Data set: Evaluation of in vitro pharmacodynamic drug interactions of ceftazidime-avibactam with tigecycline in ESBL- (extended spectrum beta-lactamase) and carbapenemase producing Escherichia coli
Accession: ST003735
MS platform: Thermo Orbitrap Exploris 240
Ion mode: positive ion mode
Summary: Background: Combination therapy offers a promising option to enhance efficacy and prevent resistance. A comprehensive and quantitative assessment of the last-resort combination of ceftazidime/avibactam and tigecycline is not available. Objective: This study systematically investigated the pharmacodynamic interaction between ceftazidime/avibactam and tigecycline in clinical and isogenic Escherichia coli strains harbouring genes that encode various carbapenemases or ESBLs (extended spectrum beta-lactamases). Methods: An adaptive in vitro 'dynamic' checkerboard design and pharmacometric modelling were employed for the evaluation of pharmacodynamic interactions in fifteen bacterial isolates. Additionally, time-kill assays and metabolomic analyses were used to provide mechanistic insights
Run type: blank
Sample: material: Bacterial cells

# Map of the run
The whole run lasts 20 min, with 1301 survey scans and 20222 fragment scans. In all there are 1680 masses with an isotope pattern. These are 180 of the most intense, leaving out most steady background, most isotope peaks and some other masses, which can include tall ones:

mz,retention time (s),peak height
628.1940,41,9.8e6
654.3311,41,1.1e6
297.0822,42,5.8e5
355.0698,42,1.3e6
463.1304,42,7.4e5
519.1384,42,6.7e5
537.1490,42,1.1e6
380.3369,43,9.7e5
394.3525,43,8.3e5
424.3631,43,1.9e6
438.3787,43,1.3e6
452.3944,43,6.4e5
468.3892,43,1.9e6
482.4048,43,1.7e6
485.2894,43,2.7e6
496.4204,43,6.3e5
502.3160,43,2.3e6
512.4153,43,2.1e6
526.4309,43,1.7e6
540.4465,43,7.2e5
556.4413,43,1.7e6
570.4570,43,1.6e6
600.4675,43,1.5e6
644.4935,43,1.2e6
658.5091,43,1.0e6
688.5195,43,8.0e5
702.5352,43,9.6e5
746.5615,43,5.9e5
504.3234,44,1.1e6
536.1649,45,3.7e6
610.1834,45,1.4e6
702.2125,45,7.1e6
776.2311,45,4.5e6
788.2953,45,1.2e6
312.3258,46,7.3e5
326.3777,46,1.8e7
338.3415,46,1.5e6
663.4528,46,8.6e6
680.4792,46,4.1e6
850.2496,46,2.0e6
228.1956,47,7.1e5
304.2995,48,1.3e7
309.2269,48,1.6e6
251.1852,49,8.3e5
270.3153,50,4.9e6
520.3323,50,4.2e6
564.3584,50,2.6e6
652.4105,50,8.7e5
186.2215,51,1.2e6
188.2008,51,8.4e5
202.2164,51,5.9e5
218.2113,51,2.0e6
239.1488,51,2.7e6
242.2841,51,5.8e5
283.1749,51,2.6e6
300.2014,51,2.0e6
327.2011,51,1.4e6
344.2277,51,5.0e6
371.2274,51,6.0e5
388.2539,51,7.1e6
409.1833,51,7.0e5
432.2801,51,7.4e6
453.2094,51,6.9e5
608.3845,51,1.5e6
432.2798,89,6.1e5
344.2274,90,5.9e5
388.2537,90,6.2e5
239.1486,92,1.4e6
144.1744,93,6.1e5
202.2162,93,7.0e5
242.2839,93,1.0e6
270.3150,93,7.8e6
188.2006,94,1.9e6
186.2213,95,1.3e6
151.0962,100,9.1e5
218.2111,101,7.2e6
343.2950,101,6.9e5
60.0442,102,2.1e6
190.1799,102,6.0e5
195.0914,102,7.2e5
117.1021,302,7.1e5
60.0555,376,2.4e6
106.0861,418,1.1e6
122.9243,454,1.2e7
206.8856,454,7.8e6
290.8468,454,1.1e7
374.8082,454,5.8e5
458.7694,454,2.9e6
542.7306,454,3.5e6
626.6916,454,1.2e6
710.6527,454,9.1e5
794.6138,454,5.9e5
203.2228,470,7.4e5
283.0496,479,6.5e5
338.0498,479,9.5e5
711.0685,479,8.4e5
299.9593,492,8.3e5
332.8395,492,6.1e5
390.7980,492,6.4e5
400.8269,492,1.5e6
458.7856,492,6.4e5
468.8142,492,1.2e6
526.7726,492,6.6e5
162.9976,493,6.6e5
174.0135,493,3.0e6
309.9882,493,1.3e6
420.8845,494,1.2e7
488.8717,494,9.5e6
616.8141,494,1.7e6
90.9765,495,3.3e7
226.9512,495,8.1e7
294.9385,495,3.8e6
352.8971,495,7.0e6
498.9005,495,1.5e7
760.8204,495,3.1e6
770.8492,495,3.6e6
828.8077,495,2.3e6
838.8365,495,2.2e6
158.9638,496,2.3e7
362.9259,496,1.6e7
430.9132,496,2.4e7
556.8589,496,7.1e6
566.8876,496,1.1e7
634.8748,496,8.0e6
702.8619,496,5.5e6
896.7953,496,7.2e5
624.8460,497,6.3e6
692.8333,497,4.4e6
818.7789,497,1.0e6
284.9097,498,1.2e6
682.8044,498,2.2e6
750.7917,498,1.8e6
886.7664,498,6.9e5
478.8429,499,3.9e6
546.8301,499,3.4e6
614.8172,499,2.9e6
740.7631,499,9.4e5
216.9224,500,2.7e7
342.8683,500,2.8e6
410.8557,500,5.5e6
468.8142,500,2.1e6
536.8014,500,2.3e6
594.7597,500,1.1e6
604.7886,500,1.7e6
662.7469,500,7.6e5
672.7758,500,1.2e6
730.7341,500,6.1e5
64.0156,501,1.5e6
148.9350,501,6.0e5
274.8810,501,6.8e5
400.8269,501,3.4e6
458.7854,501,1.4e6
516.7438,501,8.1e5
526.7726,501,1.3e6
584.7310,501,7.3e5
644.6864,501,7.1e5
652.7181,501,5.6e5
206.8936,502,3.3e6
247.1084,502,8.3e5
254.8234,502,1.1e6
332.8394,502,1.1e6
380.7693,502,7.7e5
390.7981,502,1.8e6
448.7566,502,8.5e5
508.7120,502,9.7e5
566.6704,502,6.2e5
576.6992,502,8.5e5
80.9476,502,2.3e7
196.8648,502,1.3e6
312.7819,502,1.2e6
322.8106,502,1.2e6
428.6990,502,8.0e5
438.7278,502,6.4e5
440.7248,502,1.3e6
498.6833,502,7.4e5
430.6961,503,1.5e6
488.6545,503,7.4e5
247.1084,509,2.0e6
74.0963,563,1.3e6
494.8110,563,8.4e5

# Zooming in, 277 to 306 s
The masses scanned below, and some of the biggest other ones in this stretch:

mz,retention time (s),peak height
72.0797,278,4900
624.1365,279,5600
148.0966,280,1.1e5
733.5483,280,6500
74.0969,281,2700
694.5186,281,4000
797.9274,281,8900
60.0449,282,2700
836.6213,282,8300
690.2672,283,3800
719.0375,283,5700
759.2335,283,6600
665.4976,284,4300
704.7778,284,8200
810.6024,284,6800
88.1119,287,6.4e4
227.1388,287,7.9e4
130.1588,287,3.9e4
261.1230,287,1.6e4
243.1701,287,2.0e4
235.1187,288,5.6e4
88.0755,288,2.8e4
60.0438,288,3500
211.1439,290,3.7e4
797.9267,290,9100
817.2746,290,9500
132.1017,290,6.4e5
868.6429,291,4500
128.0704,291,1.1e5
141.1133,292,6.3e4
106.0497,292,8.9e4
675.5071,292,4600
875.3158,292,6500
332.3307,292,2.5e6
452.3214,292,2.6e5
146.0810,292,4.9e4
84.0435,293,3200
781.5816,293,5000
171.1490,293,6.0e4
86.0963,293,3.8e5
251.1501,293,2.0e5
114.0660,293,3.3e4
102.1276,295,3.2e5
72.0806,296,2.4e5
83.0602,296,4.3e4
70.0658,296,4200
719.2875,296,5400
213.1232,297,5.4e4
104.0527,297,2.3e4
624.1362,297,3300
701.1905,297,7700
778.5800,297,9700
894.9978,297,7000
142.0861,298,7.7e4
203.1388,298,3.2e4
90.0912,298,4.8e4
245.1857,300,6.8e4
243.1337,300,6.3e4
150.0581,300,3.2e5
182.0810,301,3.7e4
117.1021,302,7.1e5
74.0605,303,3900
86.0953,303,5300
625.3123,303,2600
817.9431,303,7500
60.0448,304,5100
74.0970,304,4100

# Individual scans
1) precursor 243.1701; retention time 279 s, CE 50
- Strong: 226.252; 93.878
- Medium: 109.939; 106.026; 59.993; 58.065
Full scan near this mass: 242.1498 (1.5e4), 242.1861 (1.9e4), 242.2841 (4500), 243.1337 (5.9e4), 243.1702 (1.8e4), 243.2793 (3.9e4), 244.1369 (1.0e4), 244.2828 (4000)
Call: Ion formula C12H23N2O3+; adduct and structure open. This scan alone may not settle the call. Much of the strong signal is not assigned to this ion. The spectrum may be mixed.

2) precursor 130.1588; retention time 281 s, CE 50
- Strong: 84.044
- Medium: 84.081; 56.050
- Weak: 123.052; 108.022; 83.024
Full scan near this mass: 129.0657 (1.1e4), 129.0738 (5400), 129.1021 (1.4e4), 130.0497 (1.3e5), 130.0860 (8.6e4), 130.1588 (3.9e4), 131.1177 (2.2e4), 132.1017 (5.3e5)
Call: Ion formula probably C8H20N+. This scan alone may not settle the call. Much of the strong signal is not assigned to this ion. The spectrum may be mixed.

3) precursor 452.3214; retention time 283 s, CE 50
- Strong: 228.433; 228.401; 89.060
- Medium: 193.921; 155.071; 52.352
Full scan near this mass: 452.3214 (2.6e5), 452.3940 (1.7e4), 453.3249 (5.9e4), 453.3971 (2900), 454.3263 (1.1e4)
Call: Ion formula probably C22H46NO8+. This scan alone may not settle the call. Much of the strong signal is not assigned to this ion.

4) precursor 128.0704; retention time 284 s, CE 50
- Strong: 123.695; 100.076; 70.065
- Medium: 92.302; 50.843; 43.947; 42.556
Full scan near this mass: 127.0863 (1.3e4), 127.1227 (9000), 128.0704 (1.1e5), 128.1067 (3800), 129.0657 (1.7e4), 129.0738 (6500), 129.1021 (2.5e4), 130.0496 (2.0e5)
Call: Ion formula C6H10NO2+; adduct and structure open. Much of the strong signal is not assigned to this ion.

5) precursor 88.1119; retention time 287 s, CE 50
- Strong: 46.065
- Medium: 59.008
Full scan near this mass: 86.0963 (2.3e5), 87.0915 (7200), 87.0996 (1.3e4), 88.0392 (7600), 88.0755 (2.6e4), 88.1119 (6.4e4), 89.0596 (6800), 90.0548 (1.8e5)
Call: Ion formula C5H14N+; adduct and structure open. Class: Organonitrogen compounds. This scan alone may not settle the call.
Peak assignments:
  m/z 46.065 C2H8N+ (C3H6 lost)

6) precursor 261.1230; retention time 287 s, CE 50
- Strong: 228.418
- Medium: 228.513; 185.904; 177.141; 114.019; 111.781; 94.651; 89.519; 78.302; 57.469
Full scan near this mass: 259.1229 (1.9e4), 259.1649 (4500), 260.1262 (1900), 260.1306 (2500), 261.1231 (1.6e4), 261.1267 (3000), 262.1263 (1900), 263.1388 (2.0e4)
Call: Ion formula C14H17N2O3+; adduct and structure open. This scan alone may not settle the call. Much of the strong signal is not assigned to this ion.

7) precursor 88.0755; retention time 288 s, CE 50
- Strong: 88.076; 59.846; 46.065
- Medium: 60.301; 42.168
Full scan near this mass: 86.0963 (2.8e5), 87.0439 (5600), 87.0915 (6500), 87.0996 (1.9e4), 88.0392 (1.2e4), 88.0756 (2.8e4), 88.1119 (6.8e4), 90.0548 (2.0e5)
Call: Ion formula probably C4H10NO+. Another ion of the same compound would help confirm this. The spectrum may be mixed.

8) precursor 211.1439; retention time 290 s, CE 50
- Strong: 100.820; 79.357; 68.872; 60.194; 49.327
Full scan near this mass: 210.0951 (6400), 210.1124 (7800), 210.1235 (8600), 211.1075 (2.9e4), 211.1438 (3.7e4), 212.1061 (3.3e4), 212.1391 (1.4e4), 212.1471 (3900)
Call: Ion formula C11H19N2O2+; adduct and structure open. This scan alone may not settle the call. Much of the strong signal is not assigned to this ion.

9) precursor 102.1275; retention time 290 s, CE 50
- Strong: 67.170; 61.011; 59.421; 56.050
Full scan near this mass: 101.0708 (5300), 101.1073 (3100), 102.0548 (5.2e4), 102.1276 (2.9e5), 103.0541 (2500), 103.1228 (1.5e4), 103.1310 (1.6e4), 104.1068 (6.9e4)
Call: Ion formula C6H16N+; adduct and structure open. This scan alone may not settle the call. Much of the strong signal is not assigned to this ion.

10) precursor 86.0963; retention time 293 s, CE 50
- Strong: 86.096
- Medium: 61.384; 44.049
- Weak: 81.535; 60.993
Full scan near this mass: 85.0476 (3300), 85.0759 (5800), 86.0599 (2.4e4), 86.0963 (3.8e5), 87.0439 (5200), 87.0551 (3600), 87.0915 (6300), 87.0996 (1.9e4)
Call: Ion formula C5H12N+; adduct and structure open. This scan alone may not settle the call.
Structure candidates for C5H11N [M+H]+, most likely first:
  Piperidine, C1CCNCC1, p=0.25
  3-methylbut-3-en-2-amine, C=C(C)C(C)N, p=0.04
  Cyclopentylamine, NC1CCCC1, p=0.03
  not listed, p=0.68
Peak assignments:
  m/z 44.049 C2H6N+ (C3H6 lost)
  m/z 86.096 C5H12N+ (precursor)

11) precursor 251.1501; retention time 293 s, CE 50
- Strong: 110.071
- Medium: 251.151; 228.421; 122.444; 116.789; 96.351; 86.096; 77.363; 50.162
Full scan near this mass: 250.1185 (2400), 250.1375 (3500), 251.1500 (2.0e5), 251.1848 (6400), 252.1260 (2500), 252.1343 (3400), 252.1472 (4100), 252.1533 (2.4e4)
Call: Ion formula probably C12H19N4O2+. Class: Carboxylic acids and derivatives.
Peak assignments:
  m/z 86.096 C5H12N+ (C7H7N3O2 lost)
  m/z 110.071 C5H8N3+ (C7H11NO2 lost)
  m/z 251.151 C12H19N4O2+ (precursor)

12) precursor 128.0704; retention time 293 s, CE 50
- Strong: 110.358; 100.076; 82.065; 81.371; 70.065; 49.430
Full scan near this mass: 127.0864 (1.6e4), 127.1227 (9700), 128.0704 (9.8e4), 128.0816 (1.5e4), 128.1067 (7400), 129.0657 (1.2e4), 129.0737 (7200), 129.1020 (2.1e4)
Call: Ion formula C6H10NO2+; adduct and structure open.
Structure candidates for C6H9NO2 [M+H]+, most likely first:
  5,6,7,7a-tetrahydro-3H-pyrrolo[1,2-c][1,3]oxazol-1-one, O=C1OCN2CCCC12, p=0.21
  not listed, p=0.79
Peak assignments:
  m/z 70.065 C4H8N+ (C2H2O2 lost)
  m/z 82.065 C5H8N+ (CH2O2 lost)
  m/z 100.076 C5H10NO+ (CO lost)

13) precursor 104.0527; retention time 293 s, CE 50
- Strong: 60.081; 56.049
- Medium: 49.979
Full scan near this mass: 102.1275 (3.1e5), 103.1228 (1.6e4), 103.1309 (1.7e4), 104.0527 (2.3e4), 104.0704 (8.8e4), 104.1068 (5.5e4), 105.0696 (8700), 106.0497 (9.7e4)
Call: Ion C4H10NS+, likely [M+H]+ of C4H9NS; structure open. The spectrum may be mixed.
Peak assignments:
  m/z 56.049 C3H6N+ (CH4S lost)
  m/z 60.081 C3H10N+ (CS lost)

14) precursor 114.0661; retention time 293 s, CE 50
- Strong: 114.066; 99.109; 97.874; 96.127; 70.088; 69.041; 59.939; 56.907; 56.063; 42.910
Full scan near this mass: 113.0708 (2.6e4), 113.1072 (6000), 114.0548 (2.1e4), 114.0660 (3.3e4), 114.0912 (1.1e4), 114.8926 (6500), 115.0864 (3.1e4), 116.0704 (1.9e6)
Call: Ion formula C4H8N3O+; adduct and structure open. This scan alone may not settle the call. Much of the strong signal is not assigned to this ion. The spectrum may be mixed.

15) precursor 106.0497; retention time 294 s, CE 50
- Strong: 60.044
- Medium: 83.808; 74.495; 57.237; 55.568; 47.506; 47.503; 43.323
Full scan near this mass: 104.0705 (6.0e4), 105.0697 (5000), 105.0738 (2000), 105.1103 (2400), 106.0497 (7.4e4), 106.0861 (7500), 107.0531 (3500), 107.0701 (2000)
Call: Ion formula C3H8NO3+; adduct and structure open. This scan alone may not settle the call. Much of the strong signal is not assigned to this ion.

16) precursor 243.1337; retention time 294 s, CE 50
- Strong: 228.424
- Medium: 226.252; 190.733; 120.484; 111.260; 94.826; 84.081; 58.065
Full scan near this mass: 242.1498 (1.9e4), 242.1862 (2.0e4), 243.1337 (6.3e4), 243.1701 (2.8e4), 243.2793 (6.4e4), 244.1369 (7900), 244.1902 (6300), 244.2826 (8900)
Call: Ion formula C11H19N2O4+; adduct and structure open. This scan alone may not settle the call. Much of the strong signal is not assigned to this ion. The spectrum may be mixed.

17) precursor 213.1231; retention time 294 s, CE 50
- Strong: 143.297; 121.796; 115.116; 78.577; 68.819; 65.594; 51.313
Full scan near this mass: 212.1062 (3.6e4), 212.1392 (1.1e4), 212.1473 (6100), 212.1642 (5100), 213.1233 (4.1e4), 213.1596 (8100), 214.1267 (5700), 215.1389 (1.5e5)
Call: Ion formula C10H17N2O3+; adduct and structure open. This scan alone may not settle the call. Much of the strong signal is not assigned to this ion.

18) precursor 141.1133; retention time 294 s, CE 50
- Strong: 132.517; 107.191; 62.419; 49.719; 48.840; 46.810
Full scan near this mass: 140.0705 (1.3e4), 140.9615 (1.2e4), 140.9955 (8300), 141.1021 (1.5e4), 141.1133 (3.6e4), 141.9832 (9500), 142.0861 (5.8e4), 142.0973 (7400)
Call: Ion formula C6H13N4+; adduct and structure open. This scan alone may not settle the call. Much of the strong signal is not assigned to this ion. The spectrum may be mixed.

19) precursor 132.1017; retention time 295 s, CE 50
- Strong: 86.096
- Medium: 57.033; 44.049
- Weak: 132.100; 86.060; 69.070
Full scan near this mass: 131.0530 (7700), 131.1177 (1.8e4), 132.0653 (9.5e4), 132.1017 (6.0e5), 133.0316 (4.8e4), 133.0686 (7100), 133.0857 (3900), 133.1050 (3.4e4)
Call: Likely Leucine, CC(C)CC(N)C(=O)O or a close isomer (C6H13NO2, [M+H]+). Class: Carboxylic acids and derivatives.
Peak assignments:
  m/z 44.049 C2H6N+ (C4H8O2 lost)
  m/z 57.033 C3H5O+ (C3H9NO lost)
  m/z 69.070 C5H9+ (CH5NO2 lost)
  m/z 86.060 C4H8NO+ (C2H6O lost)
  m/z 86.096 C5H12N+ (CH2O2 lost)

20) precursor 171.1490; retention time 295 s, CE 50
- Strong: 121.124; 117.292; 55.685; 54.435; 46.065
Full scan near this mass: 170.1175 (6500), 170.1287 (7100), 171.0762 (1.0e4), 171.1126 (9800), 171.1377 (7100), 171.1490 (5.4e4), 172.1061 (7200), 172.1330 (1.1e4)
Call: Ion formula C9H19N2O+; adduct and structure open. This scan alone may not settle the call. Much of the strong signal is not assigned to this ion.

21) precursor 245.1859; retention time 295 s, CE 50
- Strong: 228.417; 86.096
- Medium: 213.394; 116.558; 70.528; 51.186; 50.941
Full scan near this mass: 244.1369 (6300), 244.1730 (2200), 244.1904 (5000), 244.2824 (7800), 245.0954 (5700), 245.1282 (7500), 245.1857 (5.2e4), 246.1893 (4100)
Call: Ion formula C12H25N2O3+; adduct and structure open. This scan alone may not settle the call. Much of the strong signal is not assigned to this ion.

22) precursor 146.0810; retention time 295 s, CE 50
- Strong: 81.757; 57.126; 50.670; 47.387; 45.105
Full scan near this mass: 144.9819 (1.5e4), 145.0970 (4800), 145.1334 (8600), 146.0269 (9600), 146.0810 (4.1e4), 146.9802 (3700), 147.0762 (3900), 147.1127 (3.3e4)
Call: Ion formula probably C6H12NO3+. This scan alone may not settle the call. Much of the strong signal is not assigned to this ion.

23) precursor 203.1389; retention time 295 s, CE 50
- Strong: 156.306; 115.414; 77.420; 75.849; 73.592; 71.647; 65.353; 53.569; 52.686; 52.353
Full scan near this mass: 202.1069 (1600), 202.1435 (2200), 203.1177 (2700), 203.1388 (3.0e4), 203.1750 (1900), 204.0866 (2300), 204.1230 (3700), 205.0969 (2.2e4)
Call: Ion formula C9H19N2O3+; adduct and structure open. This scan alone may not settle the call. Much of the strong signal is not assigned to this ion.

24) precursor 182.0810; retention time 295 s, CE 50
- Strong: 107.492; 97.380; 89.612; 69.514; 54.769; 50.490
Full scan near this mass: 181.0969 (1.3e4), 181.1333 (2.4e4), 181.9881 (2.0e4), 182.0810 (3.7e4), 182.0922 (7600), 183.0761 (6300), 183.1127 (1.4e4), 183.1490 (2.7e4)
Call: Ion formula C9H12NO3+; adduct and structure open. This scan alone may not settle the call. Much of the strong signal is not assigned to this ion. The spectrum may be mixed.

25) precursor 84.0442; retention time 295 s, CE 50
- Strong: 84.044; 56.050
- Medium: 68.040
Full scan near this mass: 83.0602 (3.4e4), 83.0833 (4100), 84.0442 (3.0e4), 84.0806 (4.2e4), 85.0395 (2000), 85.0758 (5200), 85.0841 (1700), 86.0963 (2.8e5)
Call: Ion formula C4H6NO+; adduct and structure open. This scan alone may not settle the call. The spectrum may be mixed.
Peak assignments:
  m/z 56.050 C3H6N+ (CO lost)
  m/z 84.044 C4H6NO+ (precursor)

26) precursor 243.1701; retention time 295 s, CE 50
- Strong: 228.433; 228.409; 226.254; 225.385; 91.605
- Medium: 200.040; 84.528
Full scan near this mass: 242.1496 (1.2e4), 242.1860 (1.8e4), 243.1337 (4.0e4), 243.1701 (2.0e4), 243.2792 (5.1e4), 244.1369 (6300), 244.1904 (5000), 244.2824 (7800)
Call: Ion formula C12H23N2O3+; adduct and structure open. This scan alone may not settle the call. Much of the strong signal is not assigned to this ion. The spectrum may be mixed.

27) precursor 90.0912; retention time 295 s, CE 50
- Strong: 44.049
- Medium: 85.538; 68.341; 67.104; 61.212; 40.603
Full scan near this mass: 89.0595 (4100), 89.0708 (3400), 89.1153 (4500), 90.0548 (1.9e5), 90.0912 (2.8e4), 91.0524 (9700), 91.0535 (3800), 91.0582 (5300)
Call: Ion formula C4H12NO+; adduct and structure open. Another ion of the same compound would help confirm this. The spectrum may be mixed.
Peak assignments:
  m/z 44.049 C2H6N+ (C2H6O lost)

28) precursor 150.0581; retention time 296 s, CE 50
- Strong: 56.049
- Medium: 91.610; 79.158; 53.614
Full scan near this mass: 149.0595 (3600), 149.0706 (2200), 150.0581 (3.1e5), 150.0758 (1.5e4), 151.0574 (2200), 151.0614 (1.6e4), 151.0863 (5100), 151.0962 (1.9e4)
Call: Ion formula C5H12NO2S+; adduct and structure open. This scan alone may not settle the call. Much of the strong signal is not assigned to this ion.

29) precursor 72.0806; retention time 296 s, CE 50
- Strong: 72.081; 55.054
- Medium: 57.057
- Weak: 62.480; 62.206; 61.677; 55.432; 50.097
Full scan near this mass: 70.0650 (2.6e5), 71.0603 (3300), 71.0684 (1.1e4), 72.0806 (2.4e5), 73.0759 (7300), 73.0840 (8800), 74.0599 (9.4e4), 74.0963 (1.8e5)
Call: Ion formula C4H10N+; adduct and structure open. Possibly formed in the source.
Peak assignments:
  m/z 55.054 C4H7+ (NH3 lost)
  m/z 72.081 C4H10N+ (precursor)

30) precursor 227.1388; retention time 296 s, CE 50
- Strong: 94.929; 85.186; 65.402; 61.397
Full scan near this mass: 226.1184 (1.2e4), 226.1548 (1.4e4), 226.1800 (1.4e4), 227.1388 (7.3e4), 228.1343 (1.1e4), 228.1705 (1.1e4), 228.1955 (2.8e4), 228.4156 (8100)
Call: Ion formula C11H19N2O3+; adduct and structure open. This scan alone may not settle the call. Much of the strong signal is not assigned to this ion.

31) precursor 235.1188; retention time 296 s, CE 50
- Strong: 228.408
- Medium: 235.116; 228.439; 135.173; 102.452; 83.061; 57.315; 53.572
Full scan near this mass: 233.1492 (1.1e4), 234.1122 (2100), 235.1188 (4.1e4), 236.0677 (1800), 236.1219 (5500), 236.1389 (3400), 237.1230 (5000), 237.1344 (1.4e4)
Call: Ion formula C11H15N4O2+; adduct and structure open. This scan alone may not settle the call. Much of the strong signal is not assigned to this ion.

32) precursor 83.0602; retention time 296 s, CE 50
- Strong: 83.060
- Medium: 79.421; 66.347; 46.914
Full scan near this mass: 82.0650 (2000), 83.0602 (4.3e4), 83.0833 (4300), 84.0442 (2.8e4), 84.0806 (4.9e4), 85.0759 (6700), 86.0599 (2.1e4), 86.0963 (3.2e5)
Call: Ion formula probably C4H7N2+. Possibly formed in the source.

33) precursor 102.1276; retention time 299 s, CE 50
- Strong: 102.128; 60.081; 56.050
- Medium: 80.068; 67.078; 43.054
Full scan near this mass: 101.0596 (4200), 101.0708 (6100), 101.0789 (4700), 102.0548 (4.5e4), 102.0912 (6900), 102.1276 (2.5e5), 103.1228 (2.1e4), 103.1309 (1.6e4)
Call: Ion formula C6H16N+; adduct and structure open. Class: Organonitrogen compounds.
Peak assignments:
  m/z 43.054 C3H7+ (C3H9N lost)
  m/z 60.081 C3H10N+ (C3H6 lost)
  m/z 102.128 C6H16N+ (precursor)

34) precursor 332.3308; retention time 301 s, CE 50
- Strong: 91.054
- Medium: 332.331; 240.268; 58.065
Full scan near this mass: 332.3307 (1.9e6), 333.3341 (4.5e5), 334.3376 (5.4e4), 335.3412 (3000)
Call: Benzyl-dimethyl-tetradecylammonium, CCCCCCCCCCCCCC[N+](C)(C)Cc1ccccc1 or a close isomer (C23H42N, [M]+). Class: Benzene and substituted derivatives.
Peak assignments:
  m/z 58.065 C3H8N+
  m/z 91.054 C7H7+
  m/z 240.268 C16H34N+ (C7H8 lost)
  m/z 332.331 C23H42N+ (precursor)

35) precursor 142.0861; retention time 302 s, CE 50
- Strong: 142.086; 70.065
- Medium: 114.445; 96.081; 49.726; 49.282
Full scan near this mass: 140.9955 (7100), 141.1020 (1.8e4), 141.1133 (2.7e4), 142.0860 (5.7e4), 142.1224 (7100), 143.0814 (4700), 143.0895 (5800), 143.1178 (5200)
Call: Ion formula C7H12NO2+; adduct and structure open.
Structure candidates for C7H11NO2 [M+H]+, most likely first:
  CC1OC(=O)C2CCCN12, p=0.14
  not listed, p=0.86
Peak assignments:
  m/z 70.065 C4H8N+ (C3H4O2 lost)
  m/z 96.081 C6H10N+ (CH2O2 lost)
  m/z 142.086 C7H12NO2+ (precursor)

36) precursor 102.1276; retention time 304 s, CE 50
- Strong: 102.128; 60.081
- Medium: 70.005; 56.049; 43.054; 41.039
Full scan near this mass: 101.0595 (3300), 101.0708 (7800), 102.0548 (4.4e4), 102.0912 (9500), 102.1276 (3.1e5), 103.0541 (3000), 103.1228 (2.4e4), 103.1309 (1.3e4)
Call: Ion formula C6H16N+; adduct and structure open. Class: Organonitrogen compounds.
Peak assignments:
  m/z 41.039 C3H5+
  m/z 43.054 C3H7+ (C3H9N lost)
  m/z 60.081 C3H10N+ (C3H6 lost)
  m/z 102.128 C6H16N+ (precursor)

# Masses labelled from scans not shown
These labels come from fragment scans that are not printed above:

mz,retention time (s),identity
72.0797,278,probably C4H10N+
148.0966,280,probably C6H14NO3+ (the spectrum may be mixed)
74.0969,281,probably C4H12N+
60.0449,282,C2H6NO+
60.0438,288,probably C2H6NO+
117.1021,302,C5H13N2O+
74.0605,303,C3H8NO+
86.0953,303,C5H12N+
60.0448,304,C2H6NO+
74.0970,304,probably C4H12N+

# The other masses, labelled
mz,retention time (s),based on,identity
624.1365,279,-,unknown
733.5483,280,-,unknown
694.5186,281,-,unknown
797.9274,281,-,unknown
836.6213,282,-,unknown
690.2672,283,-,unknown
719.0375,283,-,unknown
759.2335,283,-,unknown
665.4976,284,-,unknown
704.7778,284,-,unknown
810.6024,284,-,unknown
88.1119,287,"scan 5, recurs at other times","probably C5H14N+ (perhaps background, or a peak's tail)"
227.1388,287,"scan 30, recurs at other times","probably C11H19N2O3+ (the spectrum may be mixed) (perhaps background, or a peak's tail)"
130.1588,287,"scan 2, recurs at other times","tentatively C8H20N+ (the spectrum may be mixed) (perhaps background, or a peak's tail)"
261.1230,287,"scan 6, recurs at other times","probably C14H17N2O3+ (the spectrum may be mixed) (perhaps background, or a peak's tail)"
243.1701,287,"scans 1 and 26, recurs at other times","probably C12H23N2O3+ (the spectrum may be mixed) (perhaps background, or a peak's tail)"
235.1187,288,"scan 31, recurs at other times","probably C11H15N4O2+ (the spectrum may be mixed) (perhaps background, or a peak's tail)"
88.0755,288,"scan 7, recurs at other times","tentatively C4H10NO+ (the spectrum may be mixed) (perhaps background, or a peak's tail)"
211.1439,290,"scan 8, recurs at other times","probably C11H19N2O2+ (the spectrum may be mixed) (perhaps background, or a peak's tail)"
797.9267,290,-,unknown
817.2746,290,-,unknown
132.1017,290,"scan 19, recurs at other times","likely Leucine or an isomer, C6H13NO2 [M+H]+ (perhaps background, or a peak's tail)"
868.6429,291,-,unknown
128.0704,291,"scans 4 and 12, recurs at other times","probably C6H10NO2+ (the spectrum may be mixed) (perhaps background, or a peak's tail)"
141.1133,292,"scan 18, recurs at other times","probably C6H13N4+ (the spectrum may be mixed) (perhaps background, or a peak's tail)"
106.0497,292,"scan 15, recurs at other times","probably C3H8NO3+ (the spectrum may be mixed) (perhaps background, or a peak's tail)"
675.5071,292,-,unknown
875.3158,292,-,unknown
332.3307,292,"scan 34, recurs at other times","Benzyl-dimethyl-tetradecylammonium or an isomer, C23H42N [M]+, usually a lab contaminant (perhaps background, or a peak's tail)"
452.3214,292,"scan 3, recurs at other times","tentatively C22H46NO8+ (the spectrum may be mixed) (perhaps background, or a peak's tail)"
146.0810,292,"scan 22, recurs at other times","tentatively C6H12NO3+ (the spectrum may be mixed) (perhaps background, or a peak's tail)"
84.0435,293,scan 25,probably C4H6NO+ (the spectrum may be mixed)
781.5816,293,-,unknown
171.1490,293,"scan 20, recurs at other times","probably C9H19N2O+ (the spectrum may be mixed) (perhaps background, or a peak's tail)"
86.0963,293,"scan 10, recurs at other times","probably C5H12N+ (perhaps background, or a peak's tail)"
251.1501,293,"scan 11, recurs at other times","tentatively C12H19N4O2+ (perhaps background, or a peak's tail)"
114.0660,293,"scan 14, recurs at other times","probably C4H8N3O+ (the spectrum may be mixed) (perhaps background, or a peak's tail)"
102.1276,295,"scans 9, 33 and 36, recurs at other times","probably C6H16N+ (the spectrum may be mixed) (perhaps background, or a peak's tail)"
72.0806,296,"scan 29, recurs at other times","C4H10N+ (perhaps background, or a peak's tail)"
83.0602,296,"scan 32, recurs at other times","tentatively C4H7N2+ (perhaps background, or a peak's tail)"
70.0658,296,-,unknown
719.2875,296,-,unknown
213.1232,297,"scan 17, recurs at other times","probably C10H17N2O3+ (the spectrum may be mixed) (perhaps background, or a peak's tail)"
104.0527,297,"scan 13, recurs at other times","probably C4H9NS [M+H]+ (the spectrum may be mixed) (perhaps background, or a peak's tail)"
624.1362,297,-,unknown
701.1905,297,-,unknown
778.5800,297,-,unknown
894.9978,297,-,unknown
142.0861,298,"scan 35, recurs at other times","C7H12NO2+ (perhaps background, or a peak's tail)"
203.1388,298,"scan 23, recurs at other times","probably C9H19N2O3+ (the spectrum may be mixed) (perhaps background, or a peak's tail)"
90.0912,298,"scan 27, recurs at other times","probably C4H12NO+ (the spectrum may be mixed) (perhaps background, or a peak's tail)"
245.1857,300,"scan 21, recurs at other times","probably C12H25N2O3+ (the spectrum may be mixed) (perhaps background, or a peak's tail)"
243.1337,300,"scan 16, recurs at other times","probably C11H19N2O4+ (the spectrum may be mixed) (perhaps background, or a peak's tail)"
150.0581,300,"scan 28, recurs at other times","probably C5H12NO2S+ (the spectrum may be mixed) (perhaps background, or a peak's tail)"
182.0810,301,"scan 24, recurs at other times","probably C9H12NO3+ (the spectrum may be mixed) (perhaps background, or a peak's tail)"
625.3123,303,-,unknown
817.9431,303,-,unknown